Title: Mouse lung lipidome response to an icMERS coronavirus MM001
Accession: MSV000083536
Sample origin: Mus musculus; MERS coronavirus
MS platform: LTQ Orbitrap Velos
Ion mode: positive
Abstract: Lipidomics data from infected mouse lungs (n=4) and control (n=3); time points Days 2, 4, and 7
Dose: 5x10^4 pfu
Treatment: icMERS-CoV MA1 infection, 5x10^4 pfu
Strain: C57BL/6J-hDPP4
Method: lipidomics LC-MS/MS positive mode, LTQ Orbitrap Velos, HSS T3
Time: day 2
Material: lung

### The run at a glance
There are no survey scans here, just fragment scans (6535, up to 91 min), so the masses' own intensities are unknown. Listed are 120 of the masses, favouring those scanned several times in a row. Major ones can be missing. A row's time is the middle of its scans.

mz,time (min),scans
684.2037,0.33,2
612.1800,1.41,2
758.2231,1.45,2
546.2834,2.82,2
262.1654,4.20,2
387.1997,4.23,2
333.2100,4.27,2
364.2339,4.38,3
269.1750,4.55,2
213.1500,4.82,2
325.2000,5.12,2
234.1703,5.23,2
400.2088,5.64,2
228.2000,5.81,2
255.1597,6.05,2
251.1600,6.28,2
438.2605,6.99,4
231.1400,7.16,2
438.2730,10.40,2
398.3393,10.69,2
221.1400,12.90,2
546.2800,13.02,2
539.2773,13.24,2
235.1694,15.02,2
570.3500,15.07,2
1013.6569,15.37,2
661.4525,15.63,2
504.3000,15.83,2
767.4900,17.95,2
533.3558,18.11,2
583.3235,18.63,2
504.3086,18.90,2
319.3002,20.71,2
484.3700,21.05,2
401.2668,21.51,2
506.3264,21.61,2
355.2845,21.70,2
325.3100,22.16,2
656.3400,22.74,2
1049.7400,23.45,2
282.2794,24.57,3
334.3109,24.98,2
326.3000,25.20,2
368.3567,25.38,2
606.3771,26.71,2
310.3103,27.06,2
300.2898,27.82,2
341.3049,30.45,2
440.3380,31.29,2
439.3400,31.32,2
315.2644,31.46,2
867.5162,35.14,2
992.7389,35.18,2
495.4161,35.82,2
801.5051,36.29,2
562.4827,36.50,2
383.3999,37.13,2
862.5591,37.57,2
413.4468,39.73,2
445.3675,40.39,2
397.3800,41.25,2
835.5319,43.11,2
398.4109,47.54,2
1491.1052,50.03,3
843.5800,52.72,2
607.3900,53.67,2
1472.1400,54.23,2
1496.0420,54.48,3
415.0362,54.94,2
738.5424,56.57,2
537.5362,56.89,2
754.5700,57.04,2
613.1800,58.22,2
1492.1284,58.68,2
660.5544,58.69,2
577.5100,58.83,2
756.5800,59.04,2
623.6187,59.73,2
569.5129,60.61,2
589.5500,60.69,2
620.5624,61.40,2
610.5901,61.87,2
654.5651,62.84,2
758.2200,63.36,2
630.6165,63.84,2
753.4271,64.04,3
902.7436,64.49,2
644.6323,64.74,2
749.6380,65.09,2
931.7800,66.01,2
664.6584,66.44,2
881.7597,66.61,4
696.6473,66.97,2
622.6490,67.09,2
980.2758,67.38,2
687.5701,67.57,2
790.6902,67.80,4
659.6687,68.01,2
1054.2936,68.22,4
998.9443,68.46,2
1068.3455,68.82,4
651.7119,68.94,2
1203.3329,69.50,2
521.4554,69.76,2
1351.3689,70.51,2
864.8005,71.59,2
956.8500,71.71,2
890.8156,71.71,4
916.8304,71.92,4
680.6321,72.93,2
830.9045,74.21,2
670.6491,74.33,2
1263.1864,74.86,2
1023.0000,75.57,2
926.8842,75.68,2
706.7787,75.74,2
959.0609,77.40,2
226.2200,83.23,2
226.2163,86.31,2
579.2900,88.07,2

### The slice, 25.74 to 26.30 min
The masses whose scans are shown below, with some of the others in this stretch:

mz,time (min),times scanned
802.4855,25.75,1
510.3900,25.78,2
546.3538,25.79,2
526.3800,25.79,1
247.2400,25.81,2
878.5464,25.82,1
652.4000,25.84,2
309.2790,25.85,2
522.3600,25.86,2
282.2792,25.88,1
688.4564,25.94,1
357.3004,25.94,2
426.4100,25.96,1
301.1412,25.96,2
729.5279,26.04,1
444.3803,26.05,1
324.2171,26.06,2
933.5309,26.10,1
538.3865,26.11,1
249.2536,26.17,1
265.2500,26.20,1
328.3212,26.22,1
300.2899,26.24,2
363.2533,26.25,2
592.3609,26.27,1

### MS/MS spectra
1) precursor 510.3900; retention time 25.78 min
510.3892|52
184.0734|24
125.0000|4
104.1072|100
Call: [M+H]+ of LPC O-18:0, C26H56NO6P; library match, given at the level the spectrum supports.
Peak formulas, by exact mass: 510.3892 C26H57NO6P+ precursor; 184.0734 C5H15NO4P+; 125.0000 C2H6O4P+; 104.1072 C5H14NO+

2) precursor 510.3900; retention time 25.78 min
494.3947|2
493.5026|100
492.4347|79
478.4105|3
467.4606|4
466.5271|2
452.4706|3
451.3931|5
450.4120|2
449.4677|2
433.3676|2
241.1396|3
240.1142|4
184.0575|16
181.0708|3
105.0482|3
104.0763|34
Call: Best ion formula, uncertain: C26H57NO6P+.

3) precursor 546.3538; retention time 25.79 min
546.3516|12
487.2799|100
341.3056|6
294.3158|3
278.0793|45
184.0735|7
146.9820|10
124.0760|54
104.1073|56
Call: Likely the lipid LPC 18:0 (C26H54NO7P, [M+Na]+).
Peak formulas, by exact mass: 546.3516 C26H54NNaO7P+ precursor; 487.2799 C23H45NaO7P+ (loss of C3H9N); 341.3056 C21H41O3+; 146.9820 C2H5NaO4P+; 124.0760 C7H10NO+; 104.1073 C5H14NO+

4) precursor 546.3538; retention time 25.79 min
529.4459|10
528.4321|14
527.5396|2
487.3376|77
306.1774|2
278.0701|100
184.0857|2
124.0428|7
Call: The ion is C26H54NNaO7P+. A better scan would help confirm this.

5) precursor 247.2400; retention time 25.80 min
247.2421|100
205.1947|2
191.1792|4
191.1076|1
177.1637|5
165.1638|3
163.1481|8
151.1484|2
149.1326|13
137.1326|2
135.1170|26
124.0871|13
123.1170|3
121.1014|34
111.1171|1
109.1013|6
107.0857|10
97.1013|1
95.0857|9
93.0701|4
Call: The ion is C18H31+.
Peak formulas, by exact mass: 247.2421 C18H31+ precursor; 205.1947 C15H25+ (loss of C3H6); 191.1792 C14H23+ (loss of C4H8); 177.1637 C13H21+ (loss of C5H10); 165.1638 C12H21+ (loss of C6H10); 163.1481 C12H19+ (loss of C6H12); 151.1484 C11H19+ (loss of C7H12); 149.1326 C11H17+ (loss of C7H14); 137.1326 C10H17+ (loss of C8H14); 135.1170 C10H15+ (loss of C8H16); 123.1170 C9H15+ (loss of C9H16); 121.1014 C9H13+ (loss of C9H18); 109.1013 C8H13+ (loss of C10H18); 107.0857 C8H11+ (loss of C10H20); 95.0857 C7H11+ (loss of C11H20); 93.0701 C7H9+ (loss of C11H22)

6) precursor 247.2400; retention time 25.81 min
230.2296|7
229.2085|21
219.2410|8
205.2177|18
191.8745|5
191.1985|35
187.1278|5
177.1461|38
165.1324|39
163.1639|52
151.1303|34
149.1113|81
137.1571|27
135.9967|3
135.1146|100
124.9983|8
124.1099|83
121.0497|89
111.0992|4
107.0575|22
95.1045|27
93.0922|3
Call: The ion is C18H31+. A better scan would help confirm this. Much of the strong signal is not assigned to this ion.

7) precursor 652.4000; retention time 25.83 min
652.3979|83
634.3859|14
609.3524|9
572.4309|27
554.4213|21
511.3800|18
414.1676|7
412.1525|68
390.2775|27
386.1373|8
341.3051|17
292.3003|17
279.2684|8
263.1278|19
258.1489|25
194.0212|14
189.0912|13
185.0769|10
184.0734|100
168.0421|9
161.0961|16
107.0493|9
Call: Formula only (level 4): ion C35H59NO8P+; adduct uncertain.
Peak formulas, by exact mass: 652.3979 C35H59NO8P+ precursor; 634.3859 C35H57NO7P+ (loss of H2O); 609.3524 C33H54O8P+ (loss of C2H5N); 572.4309 C35H58NO5+ (loss of HPO3); 554.4213 C35H56NO4+ (loss of H3PO4); 511.3800 C33H51O4+ (loss of C2H8NO4P); 414.1676 C19H29NO7P+; 412.1525 C19H27NO7P+; 390.2775 C20H41NO4P+; 386.1373 C17H25NO7P+; 341.3051 C21H41O3+; 292.3003 C20H38N+; 279.2684 C19H35O+; 263.1278 C15H19O4+; 194.0212 C5H9NO5P+; 189.0912 C12H13O2+; 184.0734 C5H15NO4P+; 168.0421 C4H11NO4P+; 161.0961 C11H13O+; 107.0493 C7H7O+

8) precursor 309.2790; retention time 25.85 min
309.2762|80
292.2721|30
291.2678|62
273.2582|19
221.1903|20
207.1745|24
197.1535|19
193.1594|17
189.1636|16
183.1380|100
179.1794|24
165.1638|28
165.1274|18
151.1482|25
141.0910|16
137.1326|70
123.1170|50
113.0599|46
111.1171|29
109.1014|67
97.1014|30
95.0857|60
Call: The ion is C20H37O2+.
Peak formulas, by exact mass: 309.2762 C20H37O2+ precursor; 291.2678 C20H35O+ (loss of H2O); 273.2582 C20H33+ (loss of 2 H2O); 221.1903 C15H25O+ (loss of C5H12O); 207.1745 C14H23O+ (loss of C6H14O); 197.1535 C12H21O2+ (loss of C8H16); 193.1594 C13H21O+ (loss of C7H16O); 183.1380 C11H19O2+ (loss of C9H18); 179.1794 C13H23+ (loss of C7H14O2); 165.1638 C12H21+ (loss of C8H16O2); 165.1274 C11H17O+ (loss of C9H20O); 151.1482 C11H19+ (loss of C9H18O2); 141.0910 C8H13O2+ (loss of C12H24); 137.1326 C10H17+ (loss of C10H20O2); 123.1170 C9H15+ (loss of C11H22O2); 113.0599 C6H9O2+ (loss of C14H28); 111.1171 C8H15+ (loss of C12H22O2); 109.1014 C8H13+; 97.1014 C7H13+; 95.0857 C7H11+

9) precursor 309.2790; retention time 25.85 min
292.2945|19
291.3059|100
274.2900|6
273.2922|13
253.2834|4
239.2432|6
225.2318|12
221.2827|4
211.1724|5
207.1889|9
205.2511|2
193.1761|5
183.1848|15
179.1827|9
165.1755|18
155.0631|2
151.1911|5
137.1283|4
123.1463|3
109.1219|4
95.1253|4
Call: Best ion formula, uncertain: C20H37O2+. Much of the strong signal is not assigned to this ion.

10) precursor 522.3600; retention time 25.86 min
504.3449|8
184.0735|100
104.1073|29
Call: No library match. Ranked ion formulas (unconfirmed): C33H48NO4+, score 0.11. Fragments with one fitting formula: 104.1073 C5H14NO+. Commonly read as 104.1073 (choline), though other structures fit.

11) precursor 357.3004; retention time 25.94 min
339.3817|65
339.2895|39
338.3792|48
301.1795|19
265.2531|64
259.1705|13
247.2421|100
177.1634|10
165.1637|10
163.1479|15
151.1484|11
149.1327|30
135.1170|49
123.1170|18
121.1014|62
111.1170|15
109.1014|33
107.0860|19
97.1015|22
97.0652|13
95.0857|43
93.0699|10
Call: Ion C21H41O4+, likely [M+H]+ of C21H40O4; structure open.
Peak formulas, by exact mass: 339.2895 C21H39O3+ (loss of H2O); 265.2531 C18H33O+ (loss of C3H8O3); 247.2421 C18H31+; 177.1634 C13H21+; 165.1637 C12H21+ (loss of C9H20O4); 163.1479 C12H19+; 151.1484 C11H19+; 149.1327 C11H17+; 135.1170 C10H15+; 123.1170 C9H15+; 121.1014 C9H13+; 111.1170 C8H15+; 109.1014 C8H13+; 107.0860 C8H11+; 97.1015 C7H13+; 97.0652 C6H9O+; 95.0857 C7H11+; 93.0699 C7H9+

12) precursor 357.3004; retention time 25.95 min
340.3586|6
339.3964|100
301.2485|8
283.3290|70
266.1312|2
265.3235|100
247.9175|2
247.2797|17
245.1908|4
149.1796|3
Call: The ion is C21H41O4+. A better scan would help confirm this. Much of the strong signal is not assigned to this ion.

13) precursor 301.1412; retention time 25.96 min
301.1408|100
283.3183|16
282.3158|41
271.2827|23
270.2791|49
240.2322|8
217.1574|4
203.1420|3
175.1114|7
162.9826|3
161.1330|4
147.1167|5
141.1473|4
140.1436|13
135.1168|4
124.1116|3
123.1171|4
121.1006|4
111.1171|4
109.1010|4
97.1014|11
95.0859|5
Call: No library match. No confident formula. Fragments with one fitting formula: 161.1330 C12H17+, 147.1167 C11H15+, 140.1436 C9H18N+, 135.1168 C10H15+, 123.1171 C9H15+, 111.1171 C8H15+, 109.1010 C8H13+, 97.1014 C7H13+, 95.0859 C7H11+.

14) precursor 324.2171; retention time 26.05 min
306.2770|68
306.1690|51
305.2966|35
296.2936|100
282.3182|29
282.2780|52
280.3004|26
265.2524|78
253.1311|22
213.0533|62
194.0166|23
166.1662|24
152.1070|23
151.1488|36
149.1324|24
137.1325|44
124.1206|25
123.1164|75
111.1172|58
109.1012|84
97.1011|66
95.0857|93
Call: Best ion formula, uncertain: C18H30NO4+.

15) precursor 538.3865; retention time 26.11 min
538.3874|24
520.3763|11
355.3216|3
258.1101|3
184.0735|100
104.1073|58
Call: Level 3: LPC 19:0 | C27H56NO7P | [M+H]+.
Peak formulas, by exact mass: 538.3874 C27H57NO7P+ precursor; 520.3763 C27H55NO6P+ (loss of H2O); 184.0735 C5H15NO4P+; 104.1073 C5H14NO+

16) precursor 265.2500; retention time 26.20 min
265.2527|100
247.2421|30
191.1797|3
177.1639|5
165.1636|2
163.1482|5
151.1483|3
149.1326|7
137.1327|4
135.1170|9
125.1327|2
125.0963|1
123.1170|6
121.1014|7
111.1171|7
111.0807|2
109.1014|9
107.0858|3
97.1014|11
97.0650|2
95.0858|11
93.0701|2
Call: The ion is C18H33O+.
Peak formulas, by exact mass: 265.2527 C18H33O+ precursor; 247.2421 C18H31+ (loss of H2O); 191.1797 C14H23+ (loss of C4H10O); 177.1639 C13H21+ (loss of C5H12O); 165.1636 C12H21+ (loss of C6H12O); 163.1482 C12H19+ (loss of C6H14O); 151.1483 C11H19+ (loss of C7H14O); 149.1326 C11H17+ (loss of C7H16O); 137.1327 C10H17+ (loss of C8H16O); 135.1170 C10H15+ (loss of C8H18O); 125.1327 C9H17+ (loss of C9H16O); 125.0963 C8H13O+ (loss of C10H20); 123.1170 C9H15+ (loss of C9H18O); 121.1014 C9H13+ (loss of C9H20O); 111.1171 C8H15+ (loss of C10H18O); 111.0807 C7H11O+ (loss of C11H22); 109.1014 C8H13+ (loss of C10H20O); 107.0858 C8H11+ (loss of C10H22O); 97.1014 C7H13+ (loss of C11H20O); 97.0650 C6H9O+ (loss of C12H24); 95.0858 C7H11+ (loss of C11H22O); 93.0701 C7H9+ (loss of C11H24O)

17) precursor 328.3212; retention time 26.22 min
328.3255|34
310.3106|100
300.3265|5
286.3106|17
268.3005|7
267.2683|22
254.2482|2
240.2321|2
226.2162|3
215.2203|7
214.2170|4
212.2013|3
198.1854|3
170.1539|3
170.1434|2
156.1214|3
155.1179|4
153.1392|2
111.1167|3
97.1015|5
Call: Tentatively NAE 18:0, CCCCCCCCCCCCCCCCCC(=O)NCCO or a related isomer (C20H41NO2, [M+H]+).
Peak formulas, by exact mass: 310.3106 C20H40NO+ (loss of H2O); 300.3265 C19H42NO+ (loss of CO); 286.3106 C18H40NO+ (loss of C2H2O); 268.3005 C18H38N+ (loss of C2H4O2); 267.2683 C18H35O+ (loss of C2H7NO); 97.1015 C7H13+
Ranked candidates for C20H41NO2 [M+H]+: NAE 18:0, CCCCCCCCCCCCCCCCCC(=O)NCCO, p=34%; N-(hydroxymethyl)-N-methyloctadecanamide, CCCCCCCCCCCCCCCCCC(=O)N(C)CO, p=7%; none of these, p=59%

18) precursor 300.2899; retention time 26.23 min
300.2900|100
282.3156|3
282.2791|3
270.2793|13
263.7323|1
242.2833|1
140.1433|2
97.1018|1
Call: Ion C18H38NO2+, likely [M+H]+ of C18H37NO2; structure open.
Peak formulas, by exact mass: 300.2900 C18H38NO2+ precursor; 282.2791 C18H36NO+ (loss of H2O); 270.2793 C17H36NO+ (loss of CH2O); 242.2833 C16H36N+ (loss of C2H2O2); 140.1433 C9H18N+ (loss of C9H20O2); 97.1018 C7H13+

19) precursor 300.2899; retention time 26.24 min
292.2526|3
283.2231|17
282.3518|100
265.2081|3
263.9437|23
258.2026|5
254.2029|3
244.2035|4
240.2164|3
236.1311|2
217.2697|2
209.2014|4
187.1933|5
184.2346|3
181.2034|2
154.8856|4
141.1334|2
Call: Best ion formula, uncertain: C18H38NO2+.

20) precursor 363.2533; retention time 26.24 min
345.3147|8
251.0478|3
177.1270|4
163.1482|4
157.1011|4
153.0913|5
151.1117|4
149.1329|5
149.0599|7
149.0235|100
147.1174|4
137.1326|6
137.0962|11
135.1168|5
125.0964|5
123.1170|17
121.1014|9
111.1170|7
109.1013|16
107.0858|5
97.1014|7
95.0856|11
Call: Ion C22H35O4+, likely [M+H]+ of C22H34O4; structure open.
Peak formulas, by exact mass: 177.1270 C12H17O+ (loss of C10H18O3); 157.1011 C12H13+; 153.0913 C9H13O2+; 149.1329 C11H17+; 149.0599 C9H9O2+; 149.0235 C8H5O3+; 147.1174 C11H15+; 137.1326 C10H17+; 137.0962 C9H13O+; 135.1168 C10H15+; 125.0964 C8H13O+; 123.1170 C9H15+; 121.1014 C9H13+; 111.1170 C8H15+; 109.1013 C8H13+; 107.0858 C8H11+; 97.1014 C7H13+; 95.0856 C7H11+

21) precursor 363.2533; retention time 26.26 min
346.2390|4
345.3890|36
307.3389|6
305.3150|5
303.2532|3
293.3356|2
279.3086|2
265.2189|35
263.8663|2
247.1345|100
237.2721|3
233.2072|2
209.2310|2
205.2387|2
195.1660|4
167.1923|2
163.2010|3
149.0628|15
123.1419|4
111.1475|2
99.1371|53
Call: Best ion formula, uncertain: C22H35O4+.

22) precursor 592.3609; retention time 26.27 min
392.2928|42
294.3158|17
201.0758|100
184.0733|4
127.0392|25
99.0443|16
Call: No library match. Ranked ion formulas (unconfirmed): C29H55NO9P+, score 0.25; C36H50NO6+, score 0.09.

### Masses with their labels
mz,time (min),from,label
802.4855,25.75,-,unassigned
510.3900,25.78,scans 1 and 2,"putatively LPC O-18:0, C26H56NO6P [M+H]+"
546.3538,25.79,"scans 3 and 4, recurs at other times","likely LPC 18:0, C26H54NO7P [M+Na]+ (perhaps background, or a peak's tail)"
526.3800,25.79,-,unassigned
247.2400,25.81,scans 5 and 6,C18H31+
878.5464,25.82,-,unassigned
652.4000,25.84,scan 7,C35H59NO8P+
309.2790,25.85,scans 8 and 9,C20H37O2+
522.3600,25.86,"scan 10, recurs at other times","unassigned (perhaps background, or a peak's tail)"
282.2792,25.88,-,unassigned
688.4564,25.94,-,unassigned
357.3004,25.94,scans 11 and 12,probably C21H40O4 [M+H]+
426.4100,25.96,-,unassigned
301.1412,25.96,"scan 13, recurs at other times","unassigned (perhaps background, or a peak's tail)"
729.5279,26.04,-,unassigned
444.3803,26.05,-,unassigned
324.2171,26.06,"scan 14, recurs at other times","tentatively C18H30NO4+ (perhaps background, or a peak's tail)"
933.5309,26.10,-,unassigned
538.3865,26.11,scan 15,"LPC 19:0, C27H56NO7P [M+H]+"
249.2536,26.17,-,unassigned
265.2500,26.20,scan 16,C18H33O+
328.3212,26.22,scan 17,"tentatively NAE 18:0 or an isomer, C20H41NO2 [M+H]+"
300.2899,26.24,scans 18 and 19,probably C18H37NO2 [M+H]+
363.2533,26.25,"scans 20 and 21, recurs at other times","probably C22H34O4 [M+H]+ (perhaps background, or a peak's tail)"
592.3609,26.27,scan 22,unassigned